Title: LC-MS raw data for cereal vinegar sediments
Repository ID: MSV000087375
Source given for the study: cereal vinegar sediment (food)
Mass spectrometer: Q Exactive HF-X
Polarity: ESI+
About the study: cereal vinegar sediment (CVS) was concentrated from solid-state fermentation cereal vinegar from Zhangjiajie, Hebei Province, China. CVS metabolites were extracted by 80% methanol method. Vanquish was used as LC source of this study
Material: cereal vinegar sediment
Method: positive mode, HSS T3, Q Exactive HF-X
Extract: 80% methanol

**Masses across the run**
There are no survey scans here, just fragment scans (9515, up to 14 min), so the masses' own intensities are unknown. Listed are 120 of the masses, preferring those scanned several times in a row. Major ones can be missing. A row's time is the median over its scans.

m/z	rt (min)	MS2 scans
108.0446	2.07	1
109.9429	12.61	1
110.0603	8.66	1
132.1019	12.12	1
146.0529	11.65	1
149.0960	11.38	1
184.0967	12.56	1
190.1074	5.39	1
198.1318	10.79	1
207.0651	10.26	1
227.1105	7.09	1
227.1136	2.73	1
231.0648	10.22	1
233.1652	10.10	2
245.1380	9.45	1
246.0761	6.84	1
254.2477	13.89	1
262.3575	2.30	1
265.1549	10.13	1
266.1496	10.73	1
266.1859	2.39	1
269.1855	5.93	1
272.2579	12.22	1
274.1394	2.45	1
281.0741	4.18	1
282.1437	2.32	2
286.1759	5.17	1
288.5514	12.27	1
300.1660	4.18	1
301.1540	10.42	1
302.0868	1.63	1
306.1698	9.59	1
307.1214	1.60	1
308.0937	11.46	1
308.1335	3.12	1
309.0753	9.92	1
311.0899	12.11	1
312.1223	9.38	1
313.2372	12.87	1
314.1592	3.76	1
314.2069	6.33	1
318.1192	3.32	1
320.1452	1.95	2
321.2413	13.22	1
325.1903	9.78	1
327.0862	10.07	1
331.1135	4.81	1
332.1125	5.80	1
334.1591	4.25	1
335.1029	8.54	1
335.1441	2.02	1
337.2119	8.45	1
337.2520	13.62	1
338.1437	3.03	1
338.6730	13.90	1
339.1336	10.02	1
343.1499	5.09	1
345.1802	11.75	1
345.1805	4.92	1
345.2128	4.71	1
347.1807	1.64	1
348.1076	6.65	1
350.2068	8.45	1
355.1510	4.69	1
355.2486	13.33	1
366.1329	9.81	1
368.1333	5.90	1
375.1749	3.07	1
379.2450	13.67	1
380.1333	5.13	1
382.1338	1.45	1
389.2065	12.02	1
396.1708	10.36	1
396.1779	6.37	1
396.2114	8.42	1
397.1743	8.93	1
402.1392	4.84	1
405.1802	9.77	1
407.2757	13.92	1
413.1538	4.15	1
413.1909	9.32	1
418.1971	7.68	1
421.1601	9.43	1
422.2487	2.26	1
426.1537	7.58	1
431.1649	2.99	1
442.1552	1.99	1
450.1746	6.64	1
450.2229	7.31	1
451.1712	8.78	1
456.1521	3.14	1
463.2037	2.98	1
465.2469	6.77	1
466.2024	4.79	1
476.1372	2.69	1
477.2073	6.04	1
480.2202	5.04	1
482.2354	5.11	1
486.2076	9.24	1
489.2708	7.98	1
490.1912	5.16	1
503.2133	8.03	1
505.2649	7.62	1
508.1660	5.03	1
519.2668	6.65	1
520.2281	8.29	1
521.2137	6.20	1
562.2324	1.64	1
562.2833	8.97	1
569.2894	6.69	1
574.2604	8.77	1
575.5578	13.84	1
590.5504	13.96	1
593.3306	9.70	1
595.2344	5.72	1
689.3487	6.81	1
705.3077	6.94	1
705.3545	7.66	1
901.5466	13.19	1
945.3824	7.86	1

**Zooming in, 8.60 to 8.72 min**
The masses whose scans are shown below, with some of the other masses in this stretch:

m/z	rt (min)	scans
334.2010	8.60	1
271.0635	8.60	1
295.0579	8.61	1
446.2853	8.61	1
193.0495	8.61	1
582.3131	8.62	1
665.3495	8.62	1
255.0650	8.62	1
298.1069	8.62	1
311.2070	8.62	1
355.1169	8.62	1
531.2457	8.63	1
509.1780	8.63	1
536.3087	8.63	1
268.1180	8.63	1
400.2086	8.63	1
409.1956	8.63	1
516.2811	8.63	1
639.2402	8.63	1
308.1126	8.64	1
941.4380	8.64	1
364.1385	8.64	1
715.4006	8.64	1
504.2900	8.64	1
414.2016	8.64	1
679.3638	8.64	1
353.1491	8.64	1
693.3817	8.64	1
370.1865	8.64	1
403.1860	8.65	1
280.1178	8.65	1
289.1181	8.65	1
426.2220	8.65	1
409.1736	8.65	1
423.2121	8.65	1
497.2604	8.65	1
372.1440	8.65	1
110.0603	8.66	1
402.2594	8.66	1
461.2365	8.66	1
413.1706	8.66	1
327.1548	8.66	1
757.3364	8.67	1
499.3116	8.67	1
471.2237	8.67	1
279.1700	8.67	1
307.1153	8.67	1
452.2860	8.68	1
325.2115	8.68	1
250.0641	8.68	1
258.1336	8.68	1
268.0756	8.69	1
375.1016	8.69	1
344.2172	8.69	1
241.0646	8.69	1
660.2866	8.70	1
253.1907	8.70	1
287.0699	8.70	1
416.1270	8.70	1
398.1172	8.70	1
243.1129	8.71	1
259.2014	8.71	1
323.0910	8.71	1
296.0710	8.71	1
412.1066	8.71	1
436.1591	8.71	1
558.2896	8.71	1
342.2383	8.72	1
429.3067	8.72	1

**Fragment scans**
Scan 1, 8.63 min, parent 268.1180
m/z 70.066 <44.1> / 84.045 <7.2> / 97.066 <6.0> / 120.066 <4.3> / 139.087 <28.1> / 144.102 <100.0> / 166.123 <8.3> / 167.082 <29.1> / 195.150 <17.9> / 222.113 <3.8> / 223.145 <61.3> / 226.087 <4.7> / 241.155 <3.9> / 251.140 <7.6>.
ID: Ion formula probably C13H18NO5+.
Peak formulas, by exact mass: 70.066 C4H8N+; 84.045 C4H6NO+; 97.066 C6H9O+; 120.066 C4H10NO3+; 144.102 C7H14NO2+; 166.123 C10H16NO+

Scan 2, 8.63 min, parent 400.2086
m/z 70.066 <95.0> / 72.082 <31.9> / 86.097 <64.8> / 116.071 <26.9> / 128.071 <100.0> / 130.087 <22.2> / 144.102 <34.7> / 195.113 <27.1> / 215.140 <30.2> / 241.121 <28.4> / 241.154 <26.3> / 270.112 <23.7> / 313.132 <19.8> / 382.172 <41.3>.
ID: Fragments with one fitting formula: 144.102 C7H14NO2+, 130.087 C6H12NO2+, 128.071 C6H10NO2+, 116.071 C5H10NO2+, 86.097 C5H12N+, 72.082 C4H10N+, 70.066 C4H8N+.

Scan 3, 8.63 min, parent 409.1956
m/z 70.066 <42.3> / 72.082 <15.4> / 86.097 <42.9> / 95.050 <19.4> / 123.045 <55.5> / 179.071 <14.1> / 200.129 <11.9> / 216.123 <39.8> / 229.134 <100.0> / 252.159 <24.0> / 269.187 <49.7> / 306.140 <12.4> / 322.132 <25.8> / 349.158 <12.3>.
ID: Losses from the precursor: C6H12O6 to 229.134. Fragments with one fitting formula: 123.045 C7H7O2+, 95.050 C6H7O+, 86.097 C5H12N+, 72.082 C4H10N+, 70.066 C4H8N+.

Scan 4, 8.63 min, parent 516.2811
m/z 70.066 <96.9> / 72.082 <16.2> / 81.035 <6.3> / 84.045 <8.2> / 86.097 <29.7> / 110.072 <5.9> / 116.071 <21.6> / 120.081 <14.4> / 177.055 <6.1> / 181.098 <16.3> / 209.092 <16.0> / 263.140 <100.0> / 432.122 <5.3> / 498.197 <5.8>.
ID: Fragments with one fitting formula: 120.081 C8H10N+, 116.071 C5H10NO2+, 110.072 C5H8N3+, 86.097 C5H12N+, 84.045 C4H6NO+, 72.082 C4H10N+, 70.066 C4H8N+. Tentative formulas, best first: C26H38N5O6+ 0.14.

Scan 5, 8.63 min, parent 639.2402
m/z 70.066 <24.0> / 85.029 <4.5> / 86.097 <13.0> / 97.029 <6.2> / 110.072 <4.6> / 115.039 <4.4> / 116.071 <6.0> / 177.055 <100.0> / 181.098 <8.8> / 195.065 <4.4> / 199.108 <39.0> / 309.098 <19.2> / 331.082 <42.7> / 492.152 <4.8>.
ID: Fragments with one fitting formula: 116.071 C5H10NO2+, 97.029 C5H5O2+, 86.097 C5H12N+, 70.066 C4H8N+.

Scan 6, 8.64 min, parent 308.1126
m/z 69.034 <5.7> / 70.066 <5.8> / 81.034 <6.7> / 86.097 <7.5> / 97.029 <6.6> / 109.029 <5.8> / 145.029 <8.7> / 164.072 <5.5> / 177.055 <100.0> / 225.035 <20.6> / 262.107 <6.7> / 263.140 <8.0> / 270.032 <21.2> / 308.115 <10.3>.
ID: Composition C15H18NO6+; not identified further.
Peak formulas, by exact mass: 69.034 C4H5O+; 70.066 C4H8N+; 81.034 C5H5O+; 86.097 C5H12N+; 97.029 C5H5O2+; 109.029 C6H5O2+; 145.029 C9H5O2+; 164.072 C9H10NO2+; 177.055 C10H9O3+; 308.115 C15H18NO6+ precursor

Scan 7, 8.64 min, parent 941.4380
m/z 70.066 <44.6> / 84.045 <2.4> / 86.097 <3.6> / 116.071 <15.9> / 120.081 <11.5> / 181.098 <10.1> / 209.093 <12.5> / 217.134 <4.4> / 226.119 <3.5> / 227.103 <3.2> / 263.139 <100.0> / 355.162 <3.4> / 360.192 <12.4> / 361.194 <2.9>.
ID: Likely formula C24H30N4O6 ([2M+H]+, ion C48H61N8O12+). This ion alone may not settle the call.
Peak formulas, by exact mass: 70.066 C4H8N+; 116.071 C5H10NO2+; 120.081 C8H10N+; 181.098 C9H13N2O2+; 209.093 C10H13N2O3+; 217.134 C13H17N2O+; 263.139 C14H19N2O3+

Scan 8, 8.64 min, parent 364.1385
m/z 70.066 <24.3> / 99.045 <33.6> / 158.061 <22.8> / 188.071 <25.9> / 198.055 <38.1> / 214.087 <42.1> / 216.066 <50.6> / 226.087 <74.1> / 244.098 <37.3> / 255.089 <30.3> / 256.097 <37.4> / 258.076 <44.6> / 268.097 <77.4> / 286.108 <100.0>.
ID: Likely formula C18H21NO7 ([M+H]+, ion C18H22NO7+).
Peak formulas, by exact mass: 70.066 C4H8N+; 99.045 C5H7O2+; 158.061 C10H8NO+; 188.071 C11H10NO2+; 198.055 C12H8NO2+; 214.087 C13H12NO2+; 216.066 C12H10NO3+; 226.087 C14H12NO2+; 244.098 C14H14NO3+; 256.097 C15H14NO3+; 258.076 C14H12NO4+; 268.097 C16H14NO3+; 286.108 C16H16NO4+ loss of C2H6O3

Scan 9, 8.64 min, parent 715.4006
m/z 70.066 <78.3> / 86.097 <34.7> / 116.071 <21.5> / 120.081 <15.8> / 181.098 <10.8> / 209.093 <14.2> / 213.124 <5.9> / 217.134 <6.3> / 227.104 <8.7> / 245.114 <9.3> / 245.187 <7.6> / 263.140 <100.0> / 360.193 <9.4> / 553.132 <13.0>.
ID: Fragments with one fitting formula: 120.081 C8H10N+, 116.071 C5H10NO2+, 86.097 C5H12N+, 70.066 C4H8N+.

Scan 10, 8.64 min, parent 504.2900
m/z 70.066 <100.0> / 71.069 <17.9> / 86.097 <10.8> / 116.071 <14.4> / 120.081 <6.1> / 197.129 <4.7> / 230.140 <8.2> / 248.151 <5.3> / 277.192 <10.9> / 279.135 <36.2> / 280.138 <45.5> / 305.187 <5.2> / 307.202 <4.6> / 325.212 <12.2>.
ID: Fragments with one fitting formula: 120.081 C8H10N+, 116.071 C5H10NO2+, 86.097 C5H12N+, 70.066 C4H8N+.

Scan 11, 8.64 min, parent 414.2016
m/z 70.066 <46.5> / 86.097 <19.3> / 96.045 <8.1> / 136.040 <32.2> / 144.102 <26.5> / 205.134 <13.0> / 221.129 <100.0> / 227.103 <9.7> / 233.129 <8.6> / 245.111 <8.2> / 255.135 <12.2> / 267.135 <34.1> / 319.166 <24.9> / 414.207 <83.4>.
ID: Tentative formulas, best first: C22H28N3O5+ 0.89. The first would be C22H27N3O5 as [M+H]+. Under C22H28N3O5+: assigned product ions: 319.166 C17H23N2O4+, 267.135 C13H19N2O4+, 255.135 C12H19N2O4+, 233.129 C13H17N2O2+, 227.103 C10H15N2O4+, 221.129 C12H17N2O2+, 205.134 C12H17N2O+, 144.102 C7H14NO2+, 136.040 C7H6NO2+, 96.045 C5H6NO+, 86.097 C5H12N+, 70.066 C4H8N+.

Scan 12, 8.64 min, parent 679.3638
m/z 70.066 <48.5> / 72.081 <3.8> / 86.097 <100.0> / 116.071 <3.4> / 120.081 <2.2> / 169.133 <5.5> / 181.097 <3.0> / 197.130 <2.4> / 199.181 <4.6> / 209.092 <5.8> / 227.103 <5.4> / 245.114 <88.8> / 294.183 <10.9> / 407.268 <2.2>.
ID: Composition C32H51N6O10+; not identified further.
Peak formulas, by exact mass: 70.066 C4H8N+; 86.097 C5H12N+; 199.181 C11H23N2O+; 209.092 C10H13N2O3+; 227.103 C10H15N2O4+; 245.114 C10H17N2O5+; 294.183 C15H24N3O3+

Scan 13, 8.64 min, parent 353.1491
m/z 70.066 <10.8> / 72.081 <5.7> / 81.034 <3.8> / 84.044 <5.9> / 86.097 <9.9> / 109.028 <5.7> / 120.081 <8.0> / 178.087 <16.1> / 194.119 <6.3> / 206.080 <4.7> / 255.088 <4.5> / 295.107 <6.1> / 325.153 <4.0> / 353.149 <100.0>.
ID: Fragments with one fitting formula: 120.081 C8H10N+, 86.097 C5H12N+, 84.044 C4H6NO+, 81.034 C5H5O+, 72.081 C4H10N+, 70.066 C4H8N+.

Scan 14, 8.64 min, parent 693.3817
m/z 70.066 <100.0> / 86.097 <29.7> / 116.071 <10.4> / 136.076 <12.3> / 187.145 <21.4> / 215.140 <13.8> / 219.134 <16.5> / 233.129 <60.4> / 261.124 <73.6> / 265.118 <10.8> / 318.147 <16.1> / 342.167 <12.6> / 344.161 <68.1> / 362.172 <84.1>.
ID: Likely formula C33H52N6O10 ([M+H]+, ion C33H53N6O10+). Likely class: Polypeptides.
Peak formulas, by exact mass: 70.066 C4H8N+; 86.097 C5H12N+; 116.071 C5H10NO2+; 136.076 C8H10NO+; 187.145 C9H19N2O2+; 215.140 C10H19N2O3+; 219.134 C9H19N2O4+; 233.129 C13H17N2O2+; 261.124 C14H17N2O3+; 265.118 C11H15N5O3+•; 318.147 C16H20N3O4+; 342.167 C15H24N3O6+; 362.172 C18H24N3O5+

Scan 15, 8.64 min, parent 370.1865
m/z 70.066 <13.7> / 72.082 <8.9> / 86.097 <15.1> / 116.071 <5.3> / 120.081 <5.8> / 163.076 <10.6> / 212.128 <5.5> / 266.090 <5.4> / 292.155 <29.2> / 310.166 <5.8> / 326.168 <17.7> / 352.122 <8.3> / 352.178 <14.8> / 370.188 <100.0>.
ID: Composition C18H28NO7+; not identified further.
Peak formulas, by exact mass: 70.066 C4H8N+; 72.082 C4H10N+; 86.097 C5H12N+; 116.071 C5H10NO2+; 120.081 C8H10N+; 163.076 C10H11O2+; 212.128 C11H18NO3+; 292.155 C16H22NO4+ loss of C2H6O3; 310.166 C16H24NO5+ loss of C2H4O2; 352.178 C18H26NO6+ loss of H2O; 370.188 C18H28NO7+ precursor

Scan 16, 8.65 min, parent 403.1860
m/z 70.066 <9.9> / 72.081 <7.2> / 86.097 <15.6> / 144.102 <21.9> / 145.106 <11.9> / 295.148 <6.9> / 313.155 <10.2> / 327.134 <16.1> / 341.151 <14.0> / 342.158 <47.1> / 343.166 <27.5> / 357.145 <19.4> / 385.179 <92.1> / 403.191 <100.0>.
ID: Ion formula probably C21H27N2O6+. A better scan would help confirm this.
Peak formulas, by exact mass: 70.066 C4H8N+; 72.081 C4H10N+; 86.097 C5H12N+; 144.102 C7H14NO2+; 313.155 C18H21N2O3+ loss of C3H6O3; 327.134 C18H19N2O4+ loss of C3H8O2; 341.151 C19H21N2O4+ loss of C2H6O2; 342.158 C19H22N2O4+•; 343.166 C19H23N2O4+ loss of C2H4O2; 357.145 C19H21N2O5+ loss of C2H6O; 385.179 C21H25N2O5+ loss of H2O; 403.191 C21H27N2O6+ precursor

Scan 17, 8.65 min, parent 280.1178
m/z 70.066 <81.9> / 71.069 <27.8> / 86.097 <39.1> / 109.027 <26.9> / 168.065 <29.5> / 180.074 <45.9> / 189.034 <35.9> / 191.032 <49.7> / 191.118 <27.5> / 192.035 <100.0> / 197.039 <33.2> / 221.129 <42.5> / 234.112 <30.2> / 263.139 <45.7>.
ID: Likely formula C14H17NO5 ([M+H]+, ion C14H18NO5+). Some main peaks are unassigned, so the spectrum may be mixed.

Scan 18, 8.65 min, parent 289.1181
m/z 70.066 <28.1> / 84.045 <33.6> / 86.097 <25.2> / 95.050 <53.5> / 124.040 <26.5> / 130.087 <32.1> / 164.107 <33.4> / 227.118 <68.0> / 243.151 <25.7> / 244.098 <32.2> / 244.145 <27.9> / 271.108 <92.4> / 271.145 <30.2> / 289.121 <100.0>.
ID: Likely formula C15H16N2O4 ([M+H]+, ion C15H17N2O4+).
Peak formulas, by exact mass: 70.066 C4H8N+; 84.045 C4H6NO+; 86.097 C5H12N+; 95.050 C6H7O+; 124.040 C6H6NO2+; 130.087 C6H12NO2+; 164.107 C10H14NO+; 227.118 C14H15N2O+ loss of CH2O3; 244.098 C14H14NO3+ loss of CH3NO; 271.108 C15H15N2O3+ loss of H2O; 289.121 C15H17N2O4+ precursor

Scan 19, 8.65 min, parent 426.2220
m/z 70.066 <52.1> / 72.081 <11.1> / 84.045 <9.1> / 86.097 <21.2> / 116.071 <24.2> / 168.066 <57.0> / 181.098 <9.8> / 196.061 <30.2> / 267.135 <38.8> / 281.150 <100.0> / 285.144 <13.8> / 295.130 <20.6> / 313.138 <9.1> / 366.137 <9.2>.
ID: Fragments with one fitting formula: 168.066 C8H10NO3+, 116.071 C5H10NO2+, 86.097 C5H12N+, 84.045 C4H6NO+, 72.081 C4H10N+, 70.066 C4H8N+.

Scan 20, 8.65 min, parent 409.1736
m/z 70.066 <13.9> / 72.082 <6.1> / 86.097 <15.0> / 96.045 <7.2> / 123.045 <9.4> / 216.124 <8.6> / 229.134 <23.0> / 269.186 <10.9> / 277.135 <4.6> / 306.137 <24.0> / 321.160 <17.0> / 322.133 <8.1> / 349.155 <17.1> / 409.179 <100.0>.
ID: Losses from the precursor: C2H4O2 to 349.155. Fragments with one fitting formula: 123.045 C7H7O2+, 96.045 C5H6NO+, 86.097 C5H12N+, 72.082 C4H10N+, 70.066 C4H8N+.

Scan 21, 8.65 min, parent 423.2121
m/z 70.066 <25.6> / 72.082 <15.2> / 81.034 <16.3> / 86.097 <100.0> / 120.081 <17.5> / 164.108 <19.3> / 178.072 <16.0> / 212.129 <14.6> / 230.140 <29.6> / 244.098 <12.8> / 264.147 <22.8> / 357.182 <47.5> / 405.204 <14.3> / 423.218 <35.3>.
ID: Ion formula probably C21H31N2O7+. This ion alone may not settle the call.
Peak formulas, by exact mass: 70.066 C4H8N+; 72.082 C4H10N+; 81.034 C5H5O+; 86.097 C5H12N+; 120.081 C8H10N+; 164.108 C10H14NO+; 178.072 C6H12NO5+; 212.129 C11H18NO3+; 230.140 C11H20NO4+; 244.098 C14H14NO3+; 357.182 C20H25N2O4+; 405.204 C21H29N2O6+ loss of H2O; 423.218 C21H31N2O7+ precursor

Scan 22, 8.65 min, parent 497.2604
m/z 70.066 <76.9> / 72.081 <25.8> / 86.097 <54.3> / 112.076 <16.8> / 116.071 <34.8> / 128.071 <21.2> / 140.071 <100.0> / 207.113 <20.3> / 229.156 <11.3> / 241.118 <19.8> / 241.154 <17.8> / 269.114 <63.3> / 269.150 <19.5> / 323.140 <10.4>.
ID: Fragments with one fitting formula: 140.071 C7H10NO2+, 128.071 C6H10NO2+, 116.071 C5H10NO2+, 112.076 C6H10NO+, 86.097 C5H12N+, 72.081 C4H10N+, 70.066 C4H8N+.

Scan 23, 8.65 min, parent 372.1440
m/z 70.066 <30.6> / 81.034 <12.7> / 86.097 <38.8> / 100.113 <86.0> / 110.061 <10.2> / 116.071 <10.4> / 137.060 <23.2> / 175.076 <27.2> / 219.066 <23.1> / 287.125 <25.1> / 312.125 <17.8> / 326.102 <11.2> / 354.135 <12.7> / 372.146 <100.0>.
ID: Likely formula C20H21NO6 ([M+H]+, ion C20H22NO6+).
Peak formulas, by exact mass: 70.066 C4H8N+; 81.034 C5H5O+; 86.097 C5H12N+; 100.113 C6H14N+; 110.061 C6H8NO+; 116.071 C5H10NO2+; 137.060 C8H9O2+; 175.076 C11H11O2+; 219.066 C12H11O4+; 312.125 C18H18NO4+ loss of C2H4O2; 354.135 C20H20NO5+ loss of H2O; 372.146 C20H22NO6+ precursor

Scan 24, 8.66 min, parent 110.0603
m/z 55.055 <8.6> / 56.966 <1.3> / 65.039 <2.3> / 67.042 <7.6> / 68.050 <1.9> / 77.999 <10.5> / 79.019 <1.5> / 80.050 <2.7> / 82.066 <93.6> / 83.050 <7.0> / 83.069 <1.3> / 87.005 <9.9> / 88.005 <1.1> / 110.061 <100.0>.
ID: Ion formula probably C6H8NO+. The call may need more than this one scan.
Peak formulas, by exact mass: 55.055 C4H7+ loss of C2HNO; 82.066 C5H8N+ loss of CO; 83.050 C5H7O+ loss of HCN; 110.061 C6H8NO+ precursor
Candidates for C6H7NO [M+H]+, with the chance of each: Cn1cccc1C=O: 21%; 6-Methyl-3-hydroxypyridine, Cc1ccc(O)cn1: 3%; none of these: 76%

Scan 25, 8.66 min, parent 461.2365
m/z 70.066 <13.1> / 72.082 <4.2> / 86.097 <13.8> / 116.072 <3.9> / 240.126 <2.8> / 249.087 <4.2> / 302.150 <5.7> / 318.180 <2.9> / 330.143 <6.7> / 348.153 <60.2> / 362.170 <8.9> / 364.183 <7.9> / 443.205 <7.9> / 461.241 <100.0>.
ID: Likely formula C21H34N4O6 ([M+Na]+, ion C21H34N4NaO6+).
Peak formulas, by exact mass: 70.066 C4H8N+; 72.082 C4H10N+; 86.097 C5H12N+; 116.072 C5H10NO2+; 318.180 C15H25N3NaO3+; 330.143 C15H21N3NaO4+; 348.153 C15H23N3NaO5+; 362.170 C16H25N3NaO5+ loss of C5H9NO; 461.241 C21H34N4NaO6+ precursor

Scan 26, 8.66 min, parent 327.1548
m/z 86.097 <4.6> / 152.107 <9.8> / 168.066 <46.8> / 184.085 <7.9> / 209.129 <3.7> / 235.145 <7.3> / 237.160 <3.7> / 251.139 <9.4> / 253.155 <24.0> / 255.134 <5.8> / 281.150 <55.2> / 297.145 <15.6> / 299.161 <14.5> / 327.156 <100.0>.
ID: Likely formula C15H22N2O6 ([M+H]+, ion C15H23N2O6+).
Peak formulas, by exact mass: 86.097 C5H12N+; 152.107 C9H14NO+; 168.066 C8H10NO3+; 184.085 C8H12N2O3+•; 209.129 C11H17N2O2+; 235.145 C13H19N2O2+ loss of C2H4O4; 237.160 C13H21N2O2+ loss of C2H2O4; 251.139 C13H19N2O3+ loss of C2H4O3; 253.155 C13H21N2O3+ loss of C2H2O3; 255.134 C12H19N2O4+ loss of C3H4O2; 281.150 C14H21N2O4+ loss of CH2O2; 297.145 C14H21N2O5+ loss of CH2O; 299.161 C14H23N2O5+ loss of CO; 327.156 C15H23N2O6+ precursor

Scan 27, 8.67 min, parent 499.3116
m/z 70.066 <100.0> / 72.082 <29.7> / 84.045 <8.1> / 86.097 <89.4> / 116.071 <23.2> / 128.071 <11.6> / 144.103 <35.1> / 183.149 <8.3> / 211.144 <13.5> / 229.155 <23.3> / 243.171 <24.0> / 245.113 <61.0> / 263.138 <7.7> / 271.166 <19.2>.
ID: Ion formula probably C24H43N4O7+.
Peak formulas, by exact mass: 70.066 C4H8N+; 72.082 C4H10N+; 84.045 C4H6NO+; 86.097 C5H12N+; 116.071 C5H10NO2+; 128.071 C6H10NO2+; 144.103 C7H14NO2+; 211.144 C11H19N2O2+; 229.155 C11H21N2O3+; 243.171 C12H23N2O3+; 245.113 C10H17N2O5+; 271.166 C13H23N2O4+

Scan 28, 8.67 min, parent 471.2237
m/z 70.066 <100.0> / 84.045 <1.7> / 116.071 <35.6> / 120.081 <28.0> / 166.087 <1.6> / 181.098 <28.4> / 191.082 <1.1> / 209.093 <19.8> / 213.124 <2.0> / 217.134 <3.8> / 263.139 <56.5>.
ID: Appears at about the same time as scan 7, and the two masses fit one molecule, C24H30N4O6, as [2M+H]+ there and [M+H]+ here. The ion is then C24H31N4O6+.
Peak formulas, by exact mass: 70.066 C4H8N+; 116.071 C5H10NO2+; 120.081 C8H10N+; 181.098 C9H13N2O2+; 209.093 C10H13N2O3+; 263.139 C14H19N2O3+
Candidates, with the chance of each: O=C1CCC(C(=O)N2CCCC2C(=O)NC(Cc2ccccc2)C(=O)N2CCCC2C(=O)O)N1 as [M+H]+ (in silico): 7%; O=C1CCC(C(=O)N2CCCC2C(=O)N2CCCC2C(=O)NC(Cc2ccccc2)C(=O)O)N1 as [M+H]+ (in silico): 5%; NC(CCC(=O)O)C(=O)N1CCCC1C(=O)NC(Cc1ccccc1)C(=O)N1CCCC1C(=O)O as [M+H-H2O]+ (in silico): 3%; none of these: 85%

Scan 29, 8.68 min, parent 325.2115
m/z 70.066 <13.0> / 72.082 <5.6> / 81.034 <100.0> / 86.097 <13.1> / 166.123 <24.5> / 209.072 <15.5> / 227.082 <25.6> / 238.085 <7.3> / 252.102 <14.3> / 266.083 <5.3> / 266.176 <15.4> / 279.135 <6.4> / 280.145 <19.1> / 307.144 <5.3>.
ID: Likely formula C17H28N2O4 ([M+H]+, ion C17H29N2O4+).
Peak formulas, by exact mass: 70.066 C4H8N+; 72.082 C4H10N+; 81.034 C5H5O+; 86.097 C5H12N+; 166.123 C10H16NO+; 266.176 C15H24NO3+ loss of C2H5NO

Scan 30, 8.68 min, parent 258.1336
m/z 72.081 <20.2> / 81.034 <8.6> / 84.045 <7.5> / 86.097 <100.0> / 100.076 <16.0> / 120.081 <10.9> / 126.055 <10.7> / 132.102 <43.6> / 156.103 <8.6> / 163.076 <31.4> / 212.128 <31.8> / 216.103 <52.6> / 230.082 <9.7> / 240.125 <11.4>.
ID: Likely formula C12H19NO5 ([M+H]+, ion C12H20NO5+).
Peak formulas, by exact mass: 72.081 C4H10N+; 81.034 C5H5O+; 84.045 C4H6NO+; 86.097 C5H12N+; 100.076 C5H10NO+; 120.081 C8H10N+; 126.055 C6H8NO2+; 132.102 C6H14NO2+; 156.103 C8H14NO2+; 163.076 C10H11O2+; 212.128 C11H18NO3+ loss of CH2O2; 240.125 C12H18NO4+ loss of H2O

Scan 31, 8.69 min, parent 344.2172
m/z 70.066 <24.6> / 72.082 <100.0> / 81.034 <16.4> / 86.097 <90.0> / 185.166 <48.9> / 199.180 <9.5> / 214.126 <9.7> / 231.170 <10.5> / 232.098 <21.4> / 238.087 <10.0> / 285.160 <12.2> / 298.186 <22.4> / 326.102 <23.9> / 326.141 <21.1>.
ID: Likely formula C16H29N3O5 ([M+H]+, ion C16H30N3O5+).
Peak formulas, by exact mass: 70.066 C4H8N+; 72.082 C4H10N+; 81.034 C5H5O+; 86.097 C5H12N+; 185.166 C10H21N2O+; 199.180 C11H23N2O+

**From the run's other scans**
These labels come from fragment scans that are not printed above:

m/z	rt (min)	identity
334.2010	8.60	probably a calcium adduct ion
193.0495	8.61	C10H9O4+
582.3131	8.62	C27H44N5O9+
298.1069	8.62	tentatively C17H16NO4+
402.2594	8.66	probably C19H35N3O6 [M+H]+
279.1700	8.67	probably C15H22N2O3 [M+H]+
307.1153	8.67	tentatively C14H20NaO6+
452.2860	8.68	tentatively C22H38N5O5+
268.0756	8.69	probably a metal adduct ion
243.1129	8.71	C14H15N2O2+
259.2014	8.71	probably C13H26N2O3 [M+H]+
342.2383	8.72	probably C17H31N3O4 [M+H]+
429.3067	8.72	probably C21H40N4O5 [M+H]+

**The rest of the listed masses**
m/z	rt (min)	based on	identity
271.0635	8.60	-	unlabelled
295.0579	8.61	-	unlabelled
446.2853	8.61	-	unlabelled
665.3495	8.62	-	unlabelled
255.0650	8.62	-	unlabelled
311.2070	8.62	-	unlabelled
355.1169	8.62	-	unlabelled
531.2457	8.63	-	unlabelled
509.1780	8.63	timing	probably [M+K]+ of the molecule that gives 471.2237 (C24H30N4O6)
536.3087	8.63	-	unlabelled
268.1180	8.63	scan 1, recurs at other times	tentatively C13H18NO5+ (perhaps background, or a peak's tail)
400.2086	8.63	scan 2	unlabelled
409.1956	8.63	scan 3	unlabelled
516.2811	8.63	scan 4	unlabelled
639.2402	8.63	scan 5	unlabelled
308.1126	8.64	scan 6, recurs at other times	C15H18NO6+ (perhaps background, or a peak's tail)
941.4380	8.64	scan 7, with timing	probably [2M+H]+ of the molecule that gives 471.2237 (C24H30N4O6)
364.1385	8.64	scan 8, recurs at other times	probably C18H21NO7 [M+H]+ (perhaps background, or a peak's tail)
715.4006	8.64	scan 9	unlabelled
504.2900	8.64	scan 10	unlabelled
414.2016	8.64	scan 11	unlabelled
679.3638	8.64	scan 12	C32H51N6O10+
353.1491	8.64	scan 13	unlabelled
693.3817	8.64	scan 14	probably C33H52N6O10 [M+H]+
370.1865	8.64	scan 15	C18H28NO7+
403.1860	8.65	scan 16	tentatively C21H27N2O6+
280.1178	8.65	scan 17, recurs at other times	probably C14H17NO5 [M+H]+ (the spectrum may be mixed) (perhaps background, or a peak's tail)
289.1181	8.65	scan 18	probably C15H16N2O4 [M+H]+
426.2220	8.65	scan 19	unlabelled
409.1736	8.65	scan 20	unlabelled
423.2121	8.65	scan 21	tentatively C21H31N2O7+
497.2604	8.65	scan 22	unlabelled
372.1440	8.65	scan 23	probably C20H21NO6 [M+H]+
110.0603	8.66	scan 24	tentatively C6H8NO+
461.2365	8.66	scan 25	probably C21H34N4O6 [M+Na]+
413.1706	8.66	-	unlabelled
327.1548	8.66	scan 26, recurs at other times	probably C15H22N2O6 [M+H]+ (perhaps background, or a peak's tail)
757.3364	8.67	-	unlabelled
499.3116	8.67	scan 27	tentatively C24H43N4O7+
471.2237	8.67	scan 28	probably C24H30N4O6 [M+H]+
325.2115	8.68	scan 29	probably C17H28N2O4 [M+H]+
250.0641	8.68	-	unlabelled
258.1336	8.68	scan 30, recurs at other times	probably C12H19NO5 [M+H]+ (perhaps background, or a peak's tail)
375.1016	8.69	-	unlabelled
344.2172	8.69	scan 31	probably C16H29N3O5 [M+H]+
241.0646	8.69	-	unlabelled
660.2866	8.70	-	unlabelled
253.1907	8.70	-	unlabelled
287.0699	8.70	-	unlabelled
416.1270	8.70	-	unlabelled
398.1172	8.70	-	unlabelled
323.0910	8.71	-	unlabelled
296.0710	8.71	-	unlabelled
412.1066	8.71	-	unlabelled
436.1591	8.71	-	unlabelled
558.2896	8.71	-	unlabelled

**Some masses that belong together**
- At 8.67 min, 3 masses probably come from one molecule, C24H30N4O6: 471.2237 [M+H]+, 509.1780 [M+K]+ and 941.4380 [2M+H]+.